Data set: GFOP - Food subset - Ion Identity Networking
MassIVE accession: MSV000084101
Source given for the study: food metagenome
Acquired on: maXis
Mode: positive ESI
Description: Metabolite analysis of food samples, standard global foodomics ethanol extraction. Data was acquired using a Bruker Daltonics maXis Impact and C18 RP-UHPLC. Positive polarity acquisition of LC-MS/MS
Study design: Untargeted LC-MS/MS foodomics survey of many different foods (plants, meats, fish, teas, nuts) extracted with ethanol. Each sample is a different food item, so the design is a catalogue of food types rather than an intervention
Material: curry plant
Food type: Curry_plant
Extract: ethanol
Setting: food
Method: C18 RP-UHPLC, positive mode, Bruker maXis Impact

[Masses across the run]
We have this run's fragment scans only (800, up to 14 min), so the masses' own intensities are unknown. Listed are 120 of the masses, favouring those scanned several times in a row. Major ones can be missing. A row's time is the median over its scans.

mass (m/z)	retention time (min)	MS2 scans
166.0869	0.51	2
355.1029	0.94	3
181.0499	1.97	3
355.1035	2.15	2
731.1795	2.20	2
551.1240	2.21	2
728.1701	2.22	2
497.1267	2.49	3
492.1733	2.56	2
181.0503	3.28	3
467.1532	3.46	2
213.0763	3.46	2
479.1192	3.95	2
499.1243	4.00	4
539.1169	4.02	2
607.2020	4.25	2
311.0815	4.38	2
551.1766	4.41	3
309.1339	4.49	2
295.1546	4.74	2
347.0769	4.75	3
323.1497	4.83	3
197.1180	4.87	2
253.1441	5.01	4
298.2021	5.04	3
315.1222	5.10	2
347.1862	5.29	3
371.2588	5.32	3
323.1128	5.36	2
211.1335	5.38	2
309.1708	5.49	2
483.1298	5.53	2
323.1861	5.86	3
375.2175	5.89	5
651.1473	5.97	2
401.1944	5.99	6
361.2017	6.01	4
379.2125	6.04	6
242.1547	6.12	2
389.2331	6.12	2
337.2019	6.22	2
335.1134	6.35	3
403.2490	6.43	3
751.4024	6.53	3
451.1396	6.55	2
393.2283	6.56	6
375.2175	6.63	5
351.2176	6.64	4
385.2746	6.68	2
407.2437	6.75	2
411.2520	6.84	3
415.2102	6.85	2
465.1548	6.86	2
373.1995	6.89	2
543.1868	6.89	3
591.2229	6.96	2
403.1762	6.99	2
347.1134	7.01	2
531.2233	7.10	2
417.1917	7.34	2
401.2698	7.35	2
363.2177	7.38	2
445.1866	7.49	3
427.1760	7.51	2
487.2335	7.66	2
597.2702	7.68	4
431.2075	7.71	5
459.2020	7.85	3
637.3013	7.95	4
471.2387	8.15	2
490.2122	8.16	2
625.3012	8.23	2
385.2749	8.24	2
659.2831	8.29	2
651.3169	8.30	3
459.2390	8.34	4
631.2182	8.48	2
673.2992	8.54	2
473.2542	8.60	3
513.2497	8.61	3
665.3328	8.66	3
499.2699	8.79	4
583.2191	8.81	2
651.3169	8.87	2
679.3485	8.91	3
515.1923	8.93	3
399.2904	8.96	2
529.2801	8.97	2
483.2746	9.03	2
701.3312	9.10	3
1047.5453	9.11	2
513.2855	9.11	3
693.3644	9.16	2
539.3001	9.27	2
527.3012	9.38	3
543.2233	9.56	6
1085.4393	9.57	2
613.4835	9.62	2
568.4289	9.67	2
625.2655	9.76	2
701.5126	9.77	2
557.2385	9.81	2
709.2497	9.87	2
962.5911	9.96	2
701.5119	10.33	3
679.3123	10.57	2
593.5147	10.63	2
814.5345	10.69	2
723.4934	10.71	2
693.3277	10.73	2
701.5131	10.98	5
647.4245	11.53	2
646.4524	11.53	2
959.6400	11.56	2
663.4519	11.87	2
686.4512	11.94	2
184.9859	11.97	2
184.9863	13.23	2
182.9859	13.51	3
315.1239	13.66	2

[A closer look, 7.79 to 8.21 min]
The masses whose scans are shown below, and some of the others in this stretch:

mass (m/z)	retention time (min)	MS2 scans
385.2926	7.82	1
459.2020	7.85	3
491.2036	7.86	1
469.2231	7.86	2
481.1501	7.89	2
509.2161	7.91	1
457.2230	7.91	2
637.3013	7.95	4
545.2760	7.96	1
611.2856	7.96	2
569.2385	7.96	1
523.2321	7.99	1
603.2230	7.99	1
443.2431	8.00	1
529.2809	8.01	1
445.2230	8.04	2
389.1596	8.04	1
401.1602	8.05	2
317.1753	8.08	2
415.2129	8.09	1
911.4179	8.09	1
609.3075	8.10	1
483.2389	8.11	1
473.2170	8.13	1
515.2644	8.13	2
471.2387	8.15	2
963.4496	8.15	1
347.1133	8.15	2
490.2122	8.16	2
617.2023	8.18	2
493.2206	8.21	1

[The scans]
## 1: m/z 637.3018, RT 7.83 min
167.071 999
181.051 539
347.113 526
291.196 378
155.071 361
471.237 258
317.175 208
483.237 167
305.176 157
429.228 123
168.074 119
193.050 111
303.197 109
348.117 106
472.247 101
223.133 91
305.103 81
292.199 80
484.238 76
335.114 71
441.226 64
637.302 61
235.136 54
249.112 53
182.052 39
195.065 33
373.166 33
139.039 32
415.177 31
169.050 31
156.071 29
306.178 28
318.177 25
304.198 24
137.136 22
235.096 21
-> Candidate ion formulas, none certain: C36H45O10+, score 0.58. The first would be C36H44O10 as [M+H]+. If C36H45O10+: fragment formulas: 483.237 C28H35O7+, 471.237 C27H35O7+, 441.226 C26H33O6+, 429.228 C25H33O6+, 347.113 C18H19O7+, 335.114 C17H19O7+, 317.175 C19H25O4+, 305.176 C18H25O4+, 305.103 C16H17O6+, 303.197 C19H27O3+, 291.196 C18H27O3+, 249.112 C14H17O4+, 223.133 C13H19O3+, 193.050 C10H9O4+, 181.051 C9H9O4+. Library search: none.

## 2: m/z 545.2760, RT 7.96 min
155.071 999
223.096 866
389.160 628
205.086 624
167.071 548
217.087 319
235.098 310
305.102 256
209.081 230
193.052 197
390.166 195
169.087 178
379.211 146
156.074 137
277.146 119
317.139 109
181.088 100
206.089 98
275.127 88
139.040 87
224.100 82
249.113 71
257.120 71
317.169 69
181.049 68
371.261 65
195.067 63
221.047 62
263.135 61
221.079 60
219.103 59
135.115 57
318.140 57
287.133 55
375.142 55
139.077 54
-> C30H41O9+; most likely C30H40O9 as [M+H]+. No structure assigned.
Peaks: 389.160 = C21H25O7+; 379.211 = C21H31O6+; 371.261 = C24H35O3+; 317.139 = C18H21O5+; 305.102 = C16H17O6+; 287.133 = C10H23O9+; 275.127 = C16H19O4+; 249.113 = C14H17O4+; 235.098 = C13H15O4+; 223.096 = C12H15O4+; 217.087 = C13H13O3+; 209.081 = C11H13O4+; 205.086 = C12H13O3+; 181.049 = C9H9O4+; 169.087 = C9H13O3+; 139.077 = C8H11O2+; 139.040 = C7H7O3+

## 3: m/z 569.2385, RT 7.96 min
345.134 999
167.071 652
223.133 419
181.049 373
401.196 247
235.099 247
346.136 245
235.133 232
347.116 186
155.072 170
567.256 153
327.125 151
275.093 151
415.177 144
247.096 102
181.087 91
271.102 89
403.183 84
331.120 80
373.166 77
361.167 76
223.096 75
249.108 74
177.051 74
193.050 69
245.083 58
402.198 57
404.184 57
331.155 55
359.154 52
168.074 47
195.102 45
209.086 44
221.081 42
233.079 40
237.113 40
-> Best ion formula, uncertain: C31H37O10+.
Candidates for C31H36O10 [M+H]+, with the chance of each: CCc1oc(=O)c(Cc2c(OC(C)=O)c3c(c(C(=O)C(C)CC)c2OC(C)=O)OC(C)(C)C=C3)c(OC(C)=O)c1C, p=0.06; C=C(C)C1Cc2c(c(Cc3c(OC(C)=O)c(C)c(CC)oc3=O)c(OC(C)=O)c(C(=O)C(C)CC)c2OC(C)=O)O1, p=0.06; something else, p=0.88
Peaks: 415.177 = C23H27O7+; 401.196 = C23H29O6+; 373.166 = C21H25O6+; 361.167 = C20H25O6+; 345.134 = C19H21O6+; 331.155 = C19H23O5+; 331.120 = C18H19O6+; 327.125 = C19H19O5+; 275.093 = C15H15O5+; 271.102 = C9H19O9+; 247.096 = C14H15O4+; 237.113 = C13H17O4+; 235.133 = C14H19O3+; 223.133 = C13H19O3+; 223.096 = C12H15O4+; 221.081 = C12H13O4+; 195.102 = C11H15O3+; 193.050 = C10H9O4+; 181.087 = C10H13O3+; 181.049 = C9H9O4+

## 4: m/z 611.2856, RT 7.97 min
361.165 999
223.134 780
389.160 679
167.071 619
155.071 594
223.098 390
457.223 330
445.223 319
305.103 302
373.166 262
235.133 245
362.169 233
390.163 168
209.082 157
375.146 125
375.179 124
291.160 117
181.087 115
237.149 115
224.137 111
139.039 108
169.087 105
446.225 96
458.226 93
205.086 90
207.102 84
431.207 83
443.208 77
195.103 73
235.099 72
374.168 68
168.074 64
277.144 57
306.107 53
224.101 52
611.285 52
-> Small ions: 139.039 C7H7O3+. No formula scored well. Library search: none.

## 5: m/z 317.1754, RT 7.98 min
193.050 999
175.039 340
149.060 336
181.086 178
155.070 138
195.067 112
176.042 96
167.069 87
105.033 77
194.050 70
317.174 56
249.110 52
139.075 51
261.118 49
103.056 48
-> C19H25O4+; most likely C19H24O4 as [M+H]+. No structure assigned.
Peaks: 317.174 = C19H25O4+ (precursor); 193.050 = C10H9O4+; 181.086 = C10H13O3+; 175.039 = C10H7O3+; 149.060 = C9H9O2+; 139.075 = C8H11O2+; 105.033 = C7H5O+

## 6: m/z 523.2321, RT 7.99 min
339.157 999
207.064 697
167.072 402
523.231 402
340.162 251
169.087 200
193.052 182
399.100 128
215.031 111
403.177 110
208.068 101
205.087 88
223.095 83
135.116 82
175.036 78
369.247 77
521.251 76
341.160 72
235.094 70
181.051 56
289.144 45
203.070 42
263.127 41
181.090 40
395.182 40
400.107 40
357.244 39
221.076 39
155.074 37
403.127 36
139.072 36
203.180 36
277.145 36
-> Small ions: 169.087 C9H13O3+. No formula scored well. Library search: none.

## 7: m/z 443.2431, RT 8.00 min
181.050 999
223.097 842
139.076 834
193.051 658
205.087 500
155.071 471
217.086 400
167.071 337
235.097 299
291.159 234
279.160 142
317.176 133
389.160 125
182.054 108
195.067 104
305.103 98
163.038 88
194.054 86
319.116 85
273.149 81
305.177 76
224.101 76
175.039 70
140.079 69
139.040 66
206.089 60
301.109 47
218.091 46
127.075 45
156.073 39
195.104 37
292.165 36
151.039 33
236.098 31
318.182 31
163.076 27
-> Best ion formula, uncertain: C26H35O6+.
Peaks: 319.116 = C17H19O6+; 317.176 = C19H25O4+; 305.177 = C18H25O4+; 305.103 = C16H17O6+; 301.109 = C17H17O5+; 291.159 = C17H23O4+; 279.160 = C16H23O4+; 273.149 = C17H21O3+; 235.097 = C13H15O4+; 223.097 = C12H15O4+; 217.086 = C13H13O3+; 205.087 = C12H13O3+; 195.067 = C10H11O4+; 193.051 = C10H9O4+; 181.050 = C9H9O4+; 175.039 = C10H7O3+; 139.076 = C8H11O2+; 139.040 = C7H7O3+; 127.075 = C7H11O2+

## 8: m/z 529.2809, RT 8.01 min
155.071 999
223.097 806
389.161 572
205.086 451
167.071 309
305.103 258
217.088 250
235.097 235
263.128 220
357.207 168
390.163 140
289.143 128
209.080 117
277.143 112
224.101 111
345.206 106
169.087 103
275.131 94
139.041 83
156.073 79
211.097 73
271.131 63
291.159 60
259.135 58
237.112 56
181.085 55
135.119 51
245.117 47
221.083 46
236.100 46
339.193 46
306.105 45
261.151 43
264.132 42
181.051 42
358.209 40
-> C30H41O8+; most likely C30H40O8 as [M+H]+. No structure assigned.
Peaks: 389.161 = C21H25O7+; 357.207 = C22H29O4+; 345.206 = C21H29O4+; 305.103 = C16H17O6+; 291.159 = C17H23O4+; 289.143 = C17H21O4+; 277.143 = C16H21O4+; 263.128 = C15H19O4+; 245.117 = C15H17O3+; 237.112 = C13H17O4+; 235.097 = C13H15O4+; 223.097 = C12H15O4+; 217.088 = C13H13O3+; 211.097 = C11H15O4+; 205.086 = C12H13O3+; 181.085 = C10H13O3+; 169.087 = C9H13O3+

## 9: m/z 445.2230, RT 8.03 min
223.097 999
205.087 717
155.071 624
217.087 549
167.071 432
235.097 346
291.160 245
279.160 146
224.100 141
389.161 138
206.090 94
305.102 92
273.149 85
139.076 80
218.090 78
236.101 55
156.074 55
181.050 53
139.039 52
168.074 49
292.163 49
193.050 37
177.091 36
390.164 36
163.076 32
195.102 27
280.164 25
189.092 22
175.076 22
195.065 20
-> [M+H]+ of C25H32O7; best candidate, uncertain: CCc1oc(=O)c(Cc2c(O)c(CC=C(C)C)c(O)c(C(=O)C(C)CC)c2O)c(O)c1C. Class: Organooxygen compounds.
Candidates for C25H32O7 [M+H]+, with the chance of each: CCc1oc(=O)c(Cc2c(O)c(CC=C(C)C)c(O)c(C(=O)C(C)CC)c2O)c(O)c1C, p=0.52; CCc1oc(=O)c(Cc2c(O)c3c(c(C(=O)C(C)CC)c2O)OC(C)(C)CC3)c(O)c1C, p=0.03; something else, p=0.45
Peaks: 389.161 = C21H25O7+ (C4H8 lost); 305.102 = C16H17O6+; 291.160 = C17H23O4+; 279.160 = C16H23O4+; 273.149 = C17H21O3+; 235.097 = C13H15O4+; 223.097 = C12H15O4+; 217.087 = C13H13O3+; 205.087 = C12H13O3+; 181.050 = C9H9O4+; 139.076 = C8H11O2+; 139.039 = C7H7O3+

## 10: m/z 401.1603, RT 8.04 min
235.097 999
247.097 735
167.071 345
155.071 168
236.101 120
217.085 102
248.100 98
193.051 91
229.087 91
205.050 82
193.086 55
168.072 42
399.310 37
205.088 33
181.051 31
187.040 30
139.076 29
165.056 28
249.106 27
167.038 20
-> C22H25O7+; most likely C22H24O7 as [M+H]+. No structure assigned.
Peaks: 247.097 = C14H15O4+; 235.097 = C13H15O4+; 229.087 = C14H13O3+; 217.085 = C13H13O3+; 205.050 = C11H9O4+; 193.086 = C11H13O3+; 193.051 = C10H9O4+

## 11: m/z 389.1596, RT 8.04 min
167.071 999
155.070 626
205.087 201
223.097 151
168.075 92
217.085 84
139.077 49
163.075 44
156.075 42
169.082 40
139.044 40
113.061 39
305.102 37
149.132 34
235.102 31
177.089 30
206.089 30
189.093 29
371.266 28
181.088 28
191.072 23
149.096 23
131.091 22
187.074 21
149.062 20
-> C21H25O7+; most likely C21H24O7 as [M+H]+. No structure assigned.
Peaks: 223.097 = C12H15O4+; 217.085 = C13H13O3+; 205.087 = C12H13O3+; 163.075 = C10H11O2+

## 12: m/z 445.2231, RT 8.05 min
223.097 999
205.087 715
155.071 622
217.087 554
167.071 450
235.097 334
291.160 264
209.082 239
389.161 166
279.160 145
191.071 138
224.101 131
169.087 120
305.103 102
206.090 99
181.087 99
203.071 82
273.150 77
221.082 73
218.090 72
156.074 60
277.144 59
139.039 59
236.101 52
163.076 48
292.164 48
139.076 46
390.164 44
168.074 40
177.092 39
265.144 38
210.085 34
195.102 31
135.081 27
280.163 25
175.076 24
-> [M+H]+ of C25H32O7; best candidate, uncertain: CCc1oc(=O)c(Cc2c(O)c(CC=C(C)C)c(O)c(C(=O)C(C)CC)c2O)c(O)c1C. Class: Organooxygen compounds.
Candidates for C25H32O7 [M+H]+, with the chance of each: CCc1oc(=O)c(Cc2c(O)c(CC=C(C)C)c(O)c(C(=O)C(C)CC)c2O)c(O)c1C, p=0.51; CCc1oc(=O)c(Cc2c(O)c3c(c(C(=O)C(C)CC)c2O)OC(C)(C)CC3)c(O)c1C, p=0.03; something else, p=0.46
Peaks: 389.161 = C21H25O7+ (C4H8 lost); 305.103 = C16H17O6+; 291.160 = C17H23O4+; 279.160 = C16H23O4+; 277.144 = C16H21O4+; 273.150 = C17H21O3+; 235.097 = C13H15O4+; 223.097 = C12H15O4+; 221.082 = C12H13O4+; 217.087 = C13H13O3+; 209.082 = C11H13O4+; 205.087 = C12H13O3+; 203.071 = C12H11O3+; 191.071 = C11H11O3+; 181.087 = C10H13O3+; 169.087 = C9H13O3+; 163.076 = C10H11O2+; 139.076 = C8H11O2+; 139.039 = C7H7O3+

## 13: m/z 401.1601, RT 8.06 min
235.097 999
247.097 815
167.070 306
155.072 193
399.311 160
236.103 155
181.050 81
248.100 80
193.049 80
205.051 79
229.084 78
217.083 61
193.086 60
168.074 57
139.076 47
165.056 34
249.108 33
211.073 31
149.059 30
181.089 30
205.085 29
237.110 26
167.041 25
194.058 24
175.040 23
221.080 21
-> C22H25O7+; most likely C22H24O7 as [M+H]+. No structure assigned.
Peaks: 247.097 = C14H15O4+; 235.097 = C13H15O4+; 193.086 = C11H13O3+; 193.049 = C10H9O4+; 181.050 = C9H9O4+; 139.076 = C8H11O2+

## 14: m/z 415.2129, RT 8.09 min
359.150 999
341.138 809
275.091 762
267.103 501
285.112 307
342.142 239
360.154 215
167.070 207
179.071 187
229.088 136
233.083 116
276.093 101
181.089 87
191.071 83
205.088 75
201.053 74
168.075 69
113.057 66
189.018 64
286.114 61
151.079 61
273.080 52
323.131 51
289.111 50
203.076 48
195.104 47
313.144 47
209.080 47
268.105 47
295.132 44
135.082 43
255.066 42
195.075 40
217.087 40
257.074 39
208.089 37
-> Best ion formula, uncertain: C24H31O6+. Class: Coumarins and derivatives.
Peaks: 359.150 = C20H23O6+ (C4H8 lost); 341.138 = C20H21O5+ (C4H10O lost); 313.144 = C19H21O4+; 295.132 = C19H19O3+; 285.112 = C17H17O4+; 275.091 = C15H15O5+; 267.103 = C17H15O3+; 255.066 = C15H11O4+; 217.087 = C13H13O3+; 191.071 = C11H11O3+; 179.071 = C10H11O3+

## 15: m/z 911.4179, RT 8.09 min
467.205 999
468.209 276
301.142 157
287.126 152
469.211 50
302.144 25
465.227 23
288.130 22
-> Elutes with scan 9, and together they fit one molecule, C25H32O7, as [M+H]+ there and [2M+Na]+ here. The ion is then C50H64NaO14+.
Peaks: 287.126 = C15H20NaO4+

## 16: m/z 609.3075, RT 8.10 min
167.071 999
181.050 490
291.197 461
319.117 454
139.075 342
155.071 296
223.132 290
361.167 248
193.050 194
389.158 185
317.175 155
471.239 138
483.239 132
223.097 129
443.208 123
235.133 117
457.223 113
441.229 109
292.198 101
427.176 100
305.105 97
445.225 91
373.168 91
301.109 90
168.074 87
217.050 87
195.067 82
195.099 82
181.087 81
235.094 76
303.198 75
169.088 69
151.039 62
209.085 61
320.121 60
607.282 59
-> Candidate ion formulas, none certain: C35H45O9+, score 0.52. The first would be C35H44O9 as [M+H]+. If C35H45O9+: peaks explained: 483.239 C28H35O7+, 471.239 C27H35O7+, 457.223 C26H33O7+, 445.225 C25H33O7+, 443.208 C25H31O7+, 441.229 C26H33O6+, 427.176 C24H27O7+, 361.167 C20H25O6+, 319.117 C17H19O6+, 317.175 C19H25O4+, 303.198 C19H27O3+, 301.109 C17H17O5+, 291.197 C18H27O3+, 235.133 C14H19O3+, 223.132 C13H19O3+, 223.097 C12H15O4+, 217.050 C12H9O4+, 193.050 C10H9O4+, 181.087 C10H13O3+, 181.050 C9H9O4+, 151.039 C8H7O3+, 139.075 C8H11O2+. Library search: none.

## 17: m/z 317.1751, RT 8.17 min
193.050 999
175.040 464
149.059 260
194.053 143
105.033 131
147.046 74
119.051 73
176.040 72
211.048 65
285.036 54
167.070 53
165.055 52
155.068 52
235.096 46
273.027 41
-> C19H25O4+; most likely C19H24O4 as [M+H]+. No structure assigned.
Peaks: 235.096 = C13H15O4+ (C6H10 lost); 193.050 = C10H9O4+; 175.040 = C10H7O3+; 165.055 = C9H9O3+; 105.033 = C7H5O+

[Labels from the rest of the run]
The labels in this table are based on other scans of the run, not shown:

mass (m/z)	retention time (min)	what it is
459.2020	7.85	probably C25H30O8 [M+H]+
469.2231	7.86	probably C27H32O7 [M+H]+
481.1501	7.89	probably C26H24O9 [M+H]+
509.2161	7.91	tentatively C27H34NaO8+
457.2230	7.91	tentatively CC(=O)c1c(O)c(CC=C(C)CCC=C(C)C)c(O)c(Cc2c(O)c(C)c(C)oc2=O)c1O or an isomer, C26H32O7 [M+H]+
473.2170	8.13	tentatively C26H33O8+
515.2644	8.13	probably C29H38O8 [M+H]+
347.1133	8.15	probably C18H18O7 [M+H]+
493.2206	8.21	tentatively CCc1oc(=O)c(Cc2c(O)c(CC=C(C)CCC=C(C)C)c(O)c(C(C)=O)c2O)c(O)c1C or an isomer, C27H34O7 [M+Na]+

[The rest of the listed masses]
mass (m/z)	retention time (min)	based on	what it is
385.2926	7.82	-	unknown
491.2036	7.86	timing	probably [M+Na]+ of the molecule that gives 469.2231 (C27H32O7)
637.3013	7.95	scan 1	unknown
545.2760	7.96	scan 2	probably C30H40O9 [M+H]+
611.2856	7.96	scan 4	unknown
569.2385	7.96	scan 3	tentatively C31H37O10+
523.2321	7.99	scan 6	unknown
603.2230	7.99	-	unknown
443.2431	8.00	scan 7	tentatively C26H35O6+
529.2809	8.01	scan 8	probably C30H40O8 [M+H]+
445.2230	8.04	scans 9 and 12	tentatively CCc1oc(=O)c(Cc2c(O)c(CC=C(C)C)c(O)c(C(=O)C(C)CC)c2O)c(O)c1C, C25H32O7 [M+H]+
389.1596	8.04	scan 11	probably C21H24O7 [M+H]+
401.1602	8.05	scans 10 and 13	probably C22H24O7 [M+H]+
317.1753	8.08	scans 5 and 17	probably C19H24O4 [M+H]+
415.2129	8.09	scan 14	tentatively C24H31O6+
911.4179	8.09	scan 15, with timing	probably [2M+Na]+ of the molecule that gives 445.2230 (C25H32O7)
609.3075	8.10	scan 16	unknown
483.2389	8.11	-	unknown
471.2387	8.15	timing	probably [M+H]+ of the molecule that gives 493.2206 (C27H34O7)
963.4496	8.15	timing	probably [2M+Na]+ of the molecule that gives 493.2206 (C27H34O7)
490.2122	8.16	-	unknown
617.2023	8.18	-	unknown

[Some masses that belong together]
- At 7.86 min, 2 masses probably come from one molecule, C27H32O7: 469.2231 [M+H]+ and 491.2036 [M+Na]+.
- At 8.04 min, 2 masses probably come from one molecule, tentatively CCc1oc(=O)c(Cc2c(O)c(CC=C(C)C)c(O)c(C(=O)C(C)CC)c2O)c(O)c1C (C25H32O7): 445.2230 [M+H]+ and 911.4179 [2M+Na]+.
- At 8.21 min, 3 masses probably come from one molecule, tentatively CCc1oc(=O)c(Cc2c(O)c(CC=C(C)CCC=C(C)C)c(O)c(C(C)=O)c2O)c(O)c1C or an isomer (C27H34O7): 493.2206 [M+Na]+, 471.2387 [M+H]+ and 963.4496 [2M+Na]+.